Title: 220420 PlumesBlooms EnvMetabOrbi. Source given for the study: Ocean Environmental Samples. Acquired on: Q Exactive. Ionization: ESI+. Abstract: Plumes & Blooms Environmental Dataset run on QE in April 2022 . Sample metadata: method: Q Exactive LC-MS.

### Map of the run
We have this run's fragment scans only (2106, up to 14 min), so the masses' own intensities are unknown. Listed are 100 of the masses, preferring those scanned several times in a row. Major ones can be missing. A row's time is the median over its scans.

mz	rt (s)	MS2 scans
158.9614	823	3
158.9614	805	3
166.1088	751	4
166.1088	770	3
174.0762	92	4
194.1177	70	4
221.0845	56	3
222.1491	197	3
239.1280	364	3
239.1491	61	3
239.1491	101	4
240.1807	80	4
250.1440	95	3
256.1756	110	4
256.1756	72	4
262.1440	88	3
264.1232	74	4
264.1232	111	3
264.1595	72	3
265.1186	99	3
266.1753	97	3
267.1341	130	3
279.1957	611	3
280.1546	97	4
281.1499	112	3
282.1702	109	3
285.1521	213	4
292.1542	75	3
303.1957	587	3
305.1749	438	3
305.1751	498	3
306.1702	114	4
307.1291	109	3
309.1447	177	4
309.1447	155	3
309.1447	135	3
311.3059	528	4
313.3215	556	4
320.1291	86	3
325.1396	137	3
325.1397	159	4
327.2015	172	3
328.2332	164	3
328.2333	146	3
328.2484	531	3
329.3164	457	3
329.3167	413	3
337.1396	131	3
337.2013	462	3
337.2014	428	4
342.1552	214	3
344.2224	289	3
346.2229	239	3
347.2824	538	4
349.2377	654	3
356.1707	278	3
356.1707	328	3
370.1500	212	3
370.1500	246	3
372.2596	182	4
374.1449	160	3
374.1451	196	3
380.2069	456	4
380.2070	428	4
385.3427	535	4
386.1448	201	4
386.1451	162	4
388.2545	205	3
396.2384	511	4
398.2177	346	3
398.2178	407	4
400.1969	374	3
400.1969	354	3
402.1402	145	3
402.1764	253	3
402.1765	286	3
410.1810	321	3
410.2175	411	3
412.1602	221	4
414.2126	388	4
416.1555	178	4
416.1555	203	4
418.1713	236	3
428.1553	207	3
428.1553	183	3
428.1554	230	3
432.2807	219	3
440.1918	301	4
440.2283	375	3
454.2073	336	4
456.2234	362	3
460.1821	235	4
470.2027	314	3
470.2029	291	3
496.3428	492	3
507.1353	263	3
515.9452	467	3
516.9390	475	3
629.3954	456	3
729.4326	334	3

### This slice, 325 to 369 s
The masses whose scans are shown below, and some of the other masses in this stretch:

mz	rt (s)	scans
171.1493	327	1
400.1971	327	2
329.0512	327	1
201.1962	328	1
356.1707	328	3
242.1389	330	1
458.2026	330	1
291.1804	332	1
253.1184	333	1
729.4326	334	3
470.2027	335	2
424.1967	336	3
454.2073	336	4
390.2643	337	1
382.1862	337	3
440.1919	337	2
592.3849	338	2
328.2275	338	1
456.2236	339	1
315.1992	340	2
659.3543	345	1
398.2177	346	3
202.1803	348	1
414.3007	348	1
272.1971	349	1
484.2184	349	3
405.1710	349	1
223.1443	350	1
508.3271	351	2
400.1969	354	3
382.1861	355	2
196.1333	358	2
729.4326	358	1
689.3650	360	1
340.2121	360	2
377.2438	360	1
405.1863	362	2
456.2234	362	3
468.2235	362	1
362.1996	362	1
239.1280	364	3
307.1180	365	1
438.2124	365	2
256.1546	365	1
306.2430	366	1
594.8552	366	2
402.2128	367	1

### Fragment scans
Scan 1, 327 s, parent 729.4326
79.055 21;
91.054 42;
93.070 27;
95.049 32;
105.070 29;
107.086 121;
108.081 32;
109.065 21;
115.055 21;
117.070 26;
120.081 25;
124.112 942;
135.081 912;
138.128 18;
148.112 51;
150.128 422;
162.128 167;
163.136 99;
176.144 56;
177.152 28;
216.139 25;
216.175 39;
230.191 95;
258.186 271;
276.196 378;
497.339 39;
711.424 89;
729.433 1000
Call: Tentative composition C40H61N2O10+.
Peak assignments: 91.054 C7H7+; 107.086 C8H11+; 124.112 C8H14N+; 135.081 C9H11O+; 148.112 C10H14N+; 150.128 C10H16N+; 162.128 C11H16N+; 163.136 C11H17N+•; 176.144 C12H18N+; 216.175 C15H22N+; 230.191 C16H24N+; 258.186 C17H24NO+; 276.196 C17H26NO2+; 497.339 C30H45N2O4+; 711.424 C40H59N2O9+ (H2O lost); 729.433 C40H61N2O10+ (precursor)

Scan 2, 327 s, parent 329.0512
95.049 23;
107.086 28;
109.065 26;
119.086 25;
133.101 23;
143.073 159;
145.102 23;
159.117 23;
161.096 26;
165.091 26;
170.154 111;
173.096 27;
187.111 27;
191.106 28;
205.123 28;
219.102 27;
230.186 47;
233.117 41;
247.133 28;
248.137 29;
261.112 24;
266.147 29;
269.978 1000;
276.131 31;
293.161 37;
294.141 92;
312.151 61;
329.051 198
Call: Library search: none. Formula candidates: C17H14ClN2OS+ 0.18. Mass differences fit C3H9N to 269.978.

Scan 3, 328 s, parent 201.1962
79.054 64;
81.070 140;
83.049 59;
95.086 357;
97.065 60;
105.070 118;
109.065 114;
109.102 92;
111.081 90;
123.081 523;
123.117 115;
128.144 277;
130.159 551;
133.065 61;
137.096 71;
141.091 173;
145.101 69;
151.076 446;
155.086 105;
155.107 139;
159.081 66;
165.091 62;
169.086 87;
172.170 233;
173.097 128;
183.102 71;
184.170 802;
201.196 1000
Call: Ion C11H25N2O+, likely [M+H]+ of C11H24N2O; structure open. Class: Carboxylic acids and derivatives.
Ranked candidates for C11H24N2O [M+H]+: 46% 3-amino-N-octylpropanamide, CCCCCCCCNC(=O)CCN; 54% none of these
Peak assignments: 79.054 C6H7+; 81.070 C6H9+; 83.049 C5H7O+; 95.086 C7H11+; 97.065 C6H9O+; 105.070 C8H9+; 109.065 C7H9O+; 109.102 C8H13+; 123.117 C9H15+; 128.144 C8H18N+ (C3H7NO lost); 130.159 C8H20N+ (C3H5NO lost); 172.170 C10H22NO+ (CH3N lost); 184.170 C11H22NO+ (NH3 lost); 201.196 C11H25N2O+ (precursor)

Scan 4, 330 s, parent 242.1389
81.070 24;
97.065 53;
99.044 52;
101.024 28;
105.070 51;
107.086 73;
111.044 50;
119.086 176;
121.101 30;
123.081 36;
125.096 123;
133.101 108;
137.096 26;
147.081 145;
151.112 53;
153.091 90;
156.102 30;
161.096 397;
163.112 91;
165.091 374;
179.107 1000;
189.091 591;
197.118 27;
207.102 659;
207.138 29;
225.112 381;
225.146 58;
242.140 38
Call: Ion C12H20NO4+, likely [M+NH4]+ of C12H16O4; structure open.
Peak assignments: 97.065 C6H9O+ (C6H11NO3 lost); 99.044 C5H7O2+ (C7H13NO2 lost); 105.070 C8H9+ (C4H11NO4 lost); 107.086 C8H11+ (C4H9NO4 lost); 111.044 C6H7O2+ (C6H13NO2 lost); 119.086 C9H11+ (C3H9NO4 lost); 125.096 C8H13O+ (C4H7NO3 lost); 133.101 C10H13+ (C2H7NO4 lost); 147.081 C10H11O+; 151.112 C10H15O+ (C2H5NO3 lost); 153.091 C9H13O2+ (C3H7NO2 lost); 161.096 C11H13O+; 163.112 C11H15O+ (CH5NO3 lost); 165.091 C10H13O2+ (C2H7NO2 lost); 179.107 C11H15O2+ (CH5NO2 lost); 189.091 C12H13O2+ (2 H2O + NH3 lost); 207.102 C12H15O3+ (H2O + NH3 lost); 225.112 C12H17O4+ (NH3 lost); 242.140 C12H20NO4+ (precursor)

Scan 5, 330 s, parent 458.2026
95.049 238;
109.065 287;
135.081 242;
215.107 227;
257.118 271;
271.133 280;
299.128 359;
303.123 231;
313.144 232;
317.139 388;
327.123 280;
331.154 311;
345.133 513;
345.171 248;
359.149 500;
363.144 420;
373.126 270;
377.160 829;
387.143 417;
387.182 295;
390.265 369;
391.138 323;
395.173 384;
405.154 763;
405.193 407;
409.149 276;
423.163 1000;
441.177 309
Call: Ion C21H32NO10+, likely [M+NH4]+ of C21H28O10; structure open.
Peak assignments: 95.049 C6H7O+; 109.065 C7H9O+; 135.081 C9H11O+; 215.107 C14H15O2+; 299.128 C18H19O4+; 313.144 C19H21O4+; 317.139 C18H21O5+; 327.123 C19H19O5+; 331.154 C19H23O5+; 345.133 C19H21O6+; 345.171 C20H25O5+; 359.149 C20H23O6+; 363.144 C19H23O7+; 377.160 C20H25O7+; 391.138 C20H23O8+; 405.154 C21H25O8+ (2 H2O + NH3 lost); 409.149 C20H25O9+

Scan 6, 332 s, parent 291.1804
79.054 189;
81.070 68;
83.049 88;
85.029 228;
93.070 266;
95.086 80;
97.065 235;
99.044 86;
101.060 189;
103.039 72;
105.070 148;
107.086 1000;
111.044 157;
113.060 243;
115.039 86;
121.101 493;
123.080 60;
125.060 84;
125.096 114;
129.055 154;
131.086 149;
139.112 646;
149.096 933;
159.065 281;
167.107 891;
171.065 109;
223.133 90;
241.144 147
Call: Ion C14H27O6+, likely [M+H]+ of C14H26O6; structure open.
Peak assignments: 79.054 C6H7+; 81.070 C6H9+; 83.049 C5H7O+; 85.029 C4H5O2+; 93.070 C7H9+; 95.086 C7H11+ (C7H16O6 lost); 97.065 C6H9O+ (C8H18O5 lost); 99.044 C5H7O2+ (C9H20O4 lost); 101.060 C5H9O2+ (C9H18O4 lost); 103.039 C4H7O3+ (C10H20O3 lost); 105.070 C8H9+; 107.086 C8H11+; 111.044 C6H7O2+; 113.060 C6H9O2+ (C8H18O4 lost); 115.039 C5H7O3+ (C9H20O3 lost); 121.101 C9H13+; 123.080 C8H11O+; 125.060 C7H9O2+; 125.096 C8H13O+ (C6H14O5 lost); 129.055 C6H9O3+ (C8H18O3 lost); 131.086 C10H11+; 139.112 C9H15O+ (C5H12O5 lost); 149.096 C10H13O+; 159.065 C7H11O4+ (C7H16O2 lost); 223.133 C13H19O3+; 241.144 C13H21O4+

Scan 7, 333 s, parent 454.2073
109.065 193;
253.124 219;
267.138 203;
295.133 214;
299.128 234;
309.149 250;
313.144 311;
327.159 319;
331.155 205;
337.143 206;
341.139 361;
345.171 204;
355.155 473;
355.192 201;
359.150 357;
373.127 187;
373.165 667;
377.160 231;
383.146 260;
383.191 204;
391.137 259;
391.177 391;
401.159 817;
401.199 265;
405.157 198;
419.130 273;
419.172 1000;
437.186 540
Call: Ion C22H32NO9+, likely [M+NH4]+ of C22H28O9; structure open. Class: Prenol lipids.
Peak assignments: 109.065 C7H9O+; 295.133 C19H19O3+; 309.149 C20H21O3+; 313.144 C19H21O4+; 327.159 C20H23O4+; 331.155 C19H23O5+ (C3H9NO4 lost); 337.143 C21H21O4+; 341.139 C20H21O5+; 345.171 C20H25O5+ (C2H7NO4 lost); 355.155 C21H23O5+; 359.150 C20H23O6+; 373.165 C21H25O6+; 377.160 C20H25O7+ (C2H7NO2 lost); 391.177 C21H27O7+ (CH5NO2 lost); 401.159 C22H25O7+ (2 H2O + NH3 lost)

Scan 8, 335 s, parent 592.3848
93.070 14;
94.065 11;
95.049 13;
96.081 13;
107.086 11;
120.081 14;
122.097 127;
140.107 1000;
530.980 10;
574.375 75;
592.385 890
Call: The ion is C33H54NO8+.
Peak assignments: 122.097 C8H12N+; 140.107 C8H14NO+; 574.375 C33H52NO7+ (H2O lost); 592.385 C33H54NO8+ (precursor)

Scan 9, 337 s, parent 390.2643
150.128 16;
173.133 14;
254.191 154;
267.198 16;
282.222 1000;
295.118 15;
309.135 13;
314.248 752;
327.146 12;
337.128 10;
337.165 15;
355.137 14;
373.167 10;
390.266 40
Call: Ion C23H36NO4+, likely [M+H]+ of C23H35NO4; structure open.
Peak assignments: 254.191 C18H24N+ (C5H12O4 lost); 282.222 C20H28N+ (C3H8O4 lost); 314.248 C21H32NO+ (C2H4O3 lost); 390.266 C23H36NO4+ (precursor)

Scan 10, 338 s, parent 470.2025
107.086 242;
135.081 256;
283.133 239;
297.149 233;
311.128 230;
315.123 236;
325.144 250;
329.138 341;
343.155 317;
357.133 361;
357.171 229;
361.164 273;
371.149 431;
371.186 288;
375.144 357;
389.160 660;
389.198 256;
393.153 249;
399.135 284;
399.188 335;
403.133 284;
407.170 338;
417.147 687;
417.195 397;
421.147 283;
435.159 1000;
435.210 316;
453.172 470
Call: Ion C22H32NO10+, likely [M+NH4]+ of C22H28O10; structure open.
Peak assignments: 107.086 C8H11+; 135.081 C9H11O+; 297.149 C19H21O3+; 311.128 C19H19O4+; 325.144 C20H21O4+; 329.138 C19H21O5+; 343.155 C20H23O5+; 357.133 C20H21O6+; 357.171 C21H25O5+; 361.164 C20H25O6+ (C2H7NO4 lost); 371.149 C21H23O6+; 375.144 C20H23O7+; 389.160 C21H25O7+; 407.170 C21H27O8+ (CH5NO2 lost)

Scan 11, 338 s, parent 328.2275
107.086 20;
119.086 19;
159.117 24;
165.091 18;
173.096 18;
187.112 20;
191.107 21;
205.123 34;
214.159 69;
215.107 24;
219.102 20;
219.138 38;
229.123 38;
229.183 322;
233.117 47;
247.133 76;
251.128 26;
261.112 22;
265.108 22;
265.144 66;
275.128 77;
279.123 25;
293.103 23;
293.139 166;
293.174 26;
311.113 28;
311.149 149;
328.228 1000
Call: Tentative composition C21H30NO2+.

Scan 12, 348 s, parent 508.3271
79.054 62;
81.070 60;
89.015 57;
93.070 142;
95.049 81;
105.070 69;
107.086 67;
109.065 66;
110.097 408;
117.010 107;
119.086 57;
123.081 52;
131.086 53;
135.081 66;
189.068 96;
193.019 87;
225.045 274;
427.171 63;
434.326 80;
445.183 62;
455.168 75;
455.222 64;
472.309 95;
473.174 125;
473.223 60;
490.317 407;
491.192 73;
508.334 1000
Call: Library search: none. Formula: undetermined. Mass differences fit H2O to 490.317, C2H2O3 to 434.326. By mass alone: 135.081 C9H11O+, 131.086 C10H11+, 123.081 C8H11O+, 119.086 C9H11+, 110.097 C7H12N+, 109.065 C7H9O+, 107.086 C8H11+, 105.070 C8H9+, 95.049 C6H7O+, 93.070 C7H9+, 81.070 C6H9+, 79.054 C6H7+.

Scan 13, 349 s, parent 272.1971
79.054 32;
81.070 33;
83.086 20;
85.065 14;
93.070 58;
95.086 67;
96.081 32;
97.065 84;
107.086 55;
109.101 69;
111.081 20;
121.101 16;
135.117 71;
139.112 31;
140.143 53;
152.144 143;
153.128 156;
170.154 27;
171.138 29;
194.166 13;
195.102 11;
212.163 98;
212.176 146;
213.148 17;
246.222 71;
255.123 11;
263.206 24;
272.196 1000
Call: Tentative composition C13H26N3O3+. The call may need more than this one scan.
Peak assignments: 79.054 C6H7+ (C7H19N3O3 lost); 81.070 C6H9+ (C7H17N3O3 lost); 83.086 C6H11+ (C7H15N3O3 lost); 85.065 C5H9O+ (C8H17N3O2 lost); 93.070 C7H9+ (C6H17N3O3 lost); 95.086 C7H11+ (C6H15N3O3 lost); 96.081 C6H10N+ (C7H16N2O3 lost); 97.065 C6H9O+ (C7H17N3O2 lost); 107.086 C8H11+ (C5H15N3O3 lost); 109.101 C8H13+ (C5H13N3O3 lost); 111.081 C7H11O+ (C6H15N3O2 lost); 121.101 C9H13+ (C4H13N3O3 lost); 135.117 C10H15+ (C3H11N3O3 lost); 139.112 C9H15O+ (C4H11N3O2 lost); 140.143 C9H18N+ (C4H8N2O3 lost); 152.144 C10H18N+ (C3H8N2O3 lost); 153.128 C10H17O+ (C3H9N3O2 lost); 170.154 C10H20NO+ (C3H6N2O2 lost); 171.138 C10H19O2+ (C3H7N3O lost); 194.166 C11H20N3+ (C2H6O3 lost); 212.176 C11H22N3O+ (C2H4O2 lost); 272.196 C13H26N3O3+ (precursor)

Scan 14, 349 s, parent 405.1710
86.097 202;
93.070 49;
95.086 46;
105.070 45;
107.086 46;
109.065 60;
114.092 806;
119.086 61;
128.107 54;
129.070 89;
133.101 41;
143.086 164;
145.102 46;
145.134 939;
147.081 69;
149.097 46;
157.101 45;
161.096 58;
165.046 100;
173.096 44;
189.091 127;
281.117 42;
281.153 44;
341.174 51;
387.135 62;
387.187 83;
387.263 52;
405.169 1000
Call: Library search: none. Formula: undetermined. By mass alone: 161.096 C11H13O+, 145.134 C7H17N2O+, 143.086 C11H11+, 129.070 C10H9+, 128.107 C7H14NO+, 119.086 C9H11+, 114.092 C6H12NO+, 109.065 C7H9O+, 93.070 C7H9+, 86.097 C5H12N+. Often a marker: 86.097 (leucine or isoleucine immonium); isomers are possible.

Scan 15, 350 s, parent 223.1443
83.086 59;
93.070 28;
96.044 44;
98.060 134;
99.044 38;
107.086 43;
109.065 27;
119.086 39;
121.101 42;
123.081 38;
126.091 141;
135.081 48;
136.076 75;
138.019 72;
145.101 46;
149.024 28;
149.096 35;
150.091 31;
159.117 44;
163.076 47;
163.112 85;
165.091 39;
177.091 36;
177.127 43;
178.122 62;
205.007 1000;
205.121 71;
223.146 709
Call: Tentative composition C12H19N2O2+. The call may need more than this one scan. Much of the strong signal is not assigned to this ion.

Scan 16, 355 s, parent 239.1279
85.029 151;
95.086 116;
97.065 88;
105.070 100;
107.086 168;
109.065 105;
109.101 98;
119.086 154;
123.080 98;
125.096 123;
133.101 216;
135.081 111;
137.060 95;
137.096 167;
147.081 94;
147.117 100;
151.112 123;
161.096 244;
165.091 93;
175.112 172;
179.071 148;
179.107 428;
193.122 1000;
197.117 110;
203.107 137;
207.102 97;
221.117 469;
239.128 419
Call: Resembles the [M+H]+ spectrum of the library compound (CC(C(=O)O)=C1CCC2(C)CCC(=O)C(C)C2C1=O, m/z 265.1434); the precursor differs by -C2H2. Ion C13H19O4+, neutral C13H18O4. Treat the relationship as a lead only.
Peak assignments: 95.086 C7H11+ (C6H8O4 lost); 97.065 C6H9O+ (C7H10O3 lost); 105.070 C8H9+ (C5H10O4 lost); 107.086 C8H11+ (C5H8O4 lost); 109.065 C7H9O+ (C6H10O3 lost); 109.101 C8H13+ (C5H6O4 lost); 119.086 C9H11+ (C4H8O4 lost); 123.080 C8H11O+ (C5H8O3 lost); 133.101 C10H13+ (C3H6O4 lost); 135.081 C9H11O+ (C4H8O3 lost); 137.096 C9H13O+ (C4H6O3 lost); 147.081 C10H11O+ (C3H8O3 lost); 147.117 C11H15+ (C2H4O4 lost); 151.112 C10H15O+ (C3H4O3 lost); 161.096 C11H13O+ (C2H6O3 lost); 165.091 C10H13O2+ (C3H6O2 lost); 175.112 C12H15O+ (CH2O2 + H2O lost); 179.107 C11H15O2+ (C2H4O2 lost); 193.122 C12H17O2+ (CH2O2 lost); 203.107 C13H15O2+ (2 H2O lost); 221.117 C13H17O3+ (H2O lost); 239.128 C13H19O4+ (precursor)

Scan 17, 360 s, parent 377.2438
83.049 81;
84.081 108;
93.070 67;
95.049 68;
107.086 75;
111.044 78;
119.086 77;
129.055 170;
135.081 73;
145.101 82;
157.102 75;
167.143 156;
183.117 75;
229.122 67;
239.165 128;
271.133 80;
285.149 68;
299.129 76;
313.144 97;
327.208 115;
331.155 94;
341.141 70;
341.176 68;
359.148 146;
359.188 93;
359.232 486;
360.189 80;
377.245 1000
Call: Ion C21H33N2O4+, likely [M+H]+ of C21H32N2O4; structure open.
Peak assignments: 83.049 C5H7O+; 84.081 C5H10N+; 93.070 C7H9+; 95.049 C6H7O+; 107.086 C8H11+; 111.044 C6H7O2+; 119.086 C9H11+; 129.055 C6H9O3+; 135.081 C9H11O+; 145.101 C11H13+; 157.102 C12H13+; 167.143 C11H19O+; 183.117 C14H15+ (C7H18N2O4 lost); 229.122 C15H17O2+ (C6H16N2O2 lost); 239.165 C14H23O3+ (C7H10N2O lost); 285.149 C18H21O3+; 327.208 C20H27N2O2+; 359.232 C21H31N2O3+ (H2O lost); 377.245 C21H33N2O4+ (precursor)

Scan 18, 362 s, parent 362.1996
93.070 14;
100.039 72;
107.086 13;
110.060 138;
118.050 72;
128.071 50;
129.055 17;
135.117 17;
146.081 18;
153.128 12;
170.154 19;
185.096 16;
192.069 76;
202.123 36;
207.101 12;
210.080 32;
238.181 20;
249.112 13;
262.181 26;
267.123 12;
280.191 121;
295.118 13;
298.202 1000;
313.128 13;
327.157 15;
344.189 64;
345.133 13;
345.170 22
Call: C17H32NO5S+ fits the precursor's mass; [M+H]+ of C17H31NO5S. Structure not assigned.
Peak assignments: 100.039 C4H6NO2+; 110.060 C6H8NO+; 118.050 C4H8NO3+; 128.071 C6H10NO2+; 192.069 C7H14NO3S+ (C10H18O2 lost); 280.191 C16H26NO3+; 298.202 C16H28NO4+ (CH4OS lost); 344.189 C17H30NO4S+ (H2O lost)

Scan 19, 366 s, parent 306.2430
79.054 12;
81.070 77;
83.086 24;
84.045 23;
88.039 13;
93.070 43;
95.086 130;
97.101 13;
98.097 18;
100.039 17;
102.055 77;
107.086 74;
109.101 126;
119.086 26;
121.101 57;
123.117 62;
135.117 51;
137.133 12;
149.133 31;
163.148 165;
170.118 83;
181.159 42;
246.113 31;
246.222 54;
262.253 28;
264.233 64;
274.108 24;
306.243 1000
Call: The ion is C19H32NO2+.
Peak assignments: 79.054 C6H7+; 81.070 C6H9+; 83.086 C6H11+; 84.045 C4H6NO+; 88.039 C3H6NO2+; 93.070 C7H9+; 95.086 C7H11+; 97.101 C7H13+; 98.097 C6H12N+; 100.039 C4H6NO2+; 102.055 C4H8NO2+; 107.086 C8H11+ (C11H21NO2 lost); 109.101 C8H13+ (C11H19NO2 lost); 119.086 C9H11+ (C10H21NO2 lost); 121.101 C9H13+ (C10H19NO2 lost); 123.117 C9H15+ (C10H17NO2 lost); 135.117 C10H15+ (C9H17NO2 lost); 137.133 C10H17+ (C9H15NO2 lost); 149.133 C11H17+ (C8H15NO2 lost); 163.148 C12H19+ (C7H13NO2 lost); 170.118 C9H16NO2+ (C10H16 lost); 181.159 C12H21O+ (C7H11NO lost); 246.222 C17H28N+ (C2H4O2 lost); 262.253 C18H32N+ (CO2 lost); 264.233 C17H30NO+ (C2H2O lost); 306.243 C19H32NO2+ (precursor)

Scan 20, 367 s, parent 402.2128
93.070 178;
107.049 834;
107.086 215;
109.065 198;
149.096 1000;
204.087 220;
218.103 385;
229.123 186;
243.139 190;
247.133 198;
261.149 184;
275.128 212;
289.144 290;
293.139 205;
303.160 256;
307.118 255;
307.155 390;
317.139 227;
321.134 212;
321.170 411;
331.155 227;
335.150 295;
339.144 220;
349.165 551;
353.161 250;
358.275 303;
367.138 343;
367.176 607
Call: The ion is C19H32NO8+.
Peak assignments: 93.070 C7H9+; 107.049 C7H7O+; 107.086 C8H11+; 109.065 C7H9O+; 149.096 C10H13O+; 204.087 C8H14NO5+ (C11H18O3 lost); 218.103 C9H16NO5+ (C10H16O3 lost); 243.139 C16H19O2+; 261.149 C16H21O3+; 275.128 C16H19O4+; 289.144 C17H21O4+; 293.139 C16H21O5+; 303.160 C18H23O4+; 307.118 C16H19O6+; 307.155 C17H23O5+; 317.139 C18H21O5+; 321.134 C17H21O6+; 321.170 C18H25O5+; 331.155 C19H23O5+; 335.150 C18H23O6+; 339.144 C17H23O7+; 349.165 C19H25O6+ (2 H2O + NH3 lost); 353.161 C18H25O7+; 367.176 C19H27O7+ (H2O + NH3 lost)

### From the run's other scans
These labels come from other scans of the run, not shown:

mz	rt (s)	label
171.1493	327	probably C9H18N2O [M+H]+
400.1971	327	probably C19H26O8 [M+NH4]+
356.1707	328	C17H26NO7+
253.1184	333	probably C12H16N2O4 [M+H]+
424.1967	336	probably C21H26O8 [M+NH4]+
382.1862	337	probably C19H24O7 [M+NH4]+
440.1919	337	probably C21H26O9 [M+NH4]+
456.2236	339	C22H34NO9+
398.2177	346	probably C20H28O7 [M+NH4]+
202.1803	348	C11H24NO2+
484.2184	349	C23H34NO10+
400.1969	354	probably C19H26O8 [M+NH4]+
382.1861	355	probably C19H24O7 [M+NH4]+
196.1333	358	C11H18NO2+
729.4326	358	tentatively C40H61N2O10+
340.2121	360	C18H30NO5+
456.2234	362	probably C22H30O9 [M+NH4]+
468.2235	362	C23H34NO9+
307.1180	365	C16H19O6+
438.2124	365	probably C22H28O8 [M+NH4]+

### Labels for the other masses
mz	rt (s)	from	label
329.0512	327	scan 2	unknown
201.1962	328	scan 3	probably C11H24N2O [M+H]+
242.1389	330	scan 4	probably C12H16O4 [M+NH4]+
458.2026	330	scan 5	probably C21H28O10 [M+NH4]+
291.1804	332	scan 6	probably C14H26O6 [M+H]+
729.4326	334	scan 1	tentatively C40H61N2O10+
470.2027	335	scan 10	probably C22H28O10 [M+NH4]+
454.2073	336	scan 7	probably C22H28O9 [M+NH4]+
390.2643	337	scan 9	probably C23H35NO4 [M+H]+
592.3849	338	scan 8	C33H54NO8+
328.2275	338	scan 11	tentatively C21H30NO2+
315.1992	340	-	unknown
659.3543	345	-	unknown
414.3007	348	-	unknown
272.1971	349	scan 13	tentatively C13H26N3O3+
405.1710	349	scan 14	unknown
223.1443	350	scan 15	tentatively C12H19N2O2+ (the spectrum may be mixed)
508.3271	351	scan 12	unknown
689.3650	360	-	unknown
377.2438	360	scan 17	probably C21H32N2O4 [M+H]+
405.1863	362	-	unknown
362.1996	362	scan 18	probably C17H31NO5S [M+H]+
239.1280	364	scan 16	probably C13H18O4 [M+H]+
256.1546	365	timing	probably [M+NH4]+ of the molecule that gives 239.1280 (C13H18O4)
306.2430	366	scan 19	C19H32NO2+
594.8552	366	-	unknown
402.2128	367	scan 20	C19H32NO8+

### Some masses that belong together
- At 364 s, 2 masses probably come from one molecule, C13H18O4: 239.1280 [M+H]+ and 256.1546 [M+NH4]+.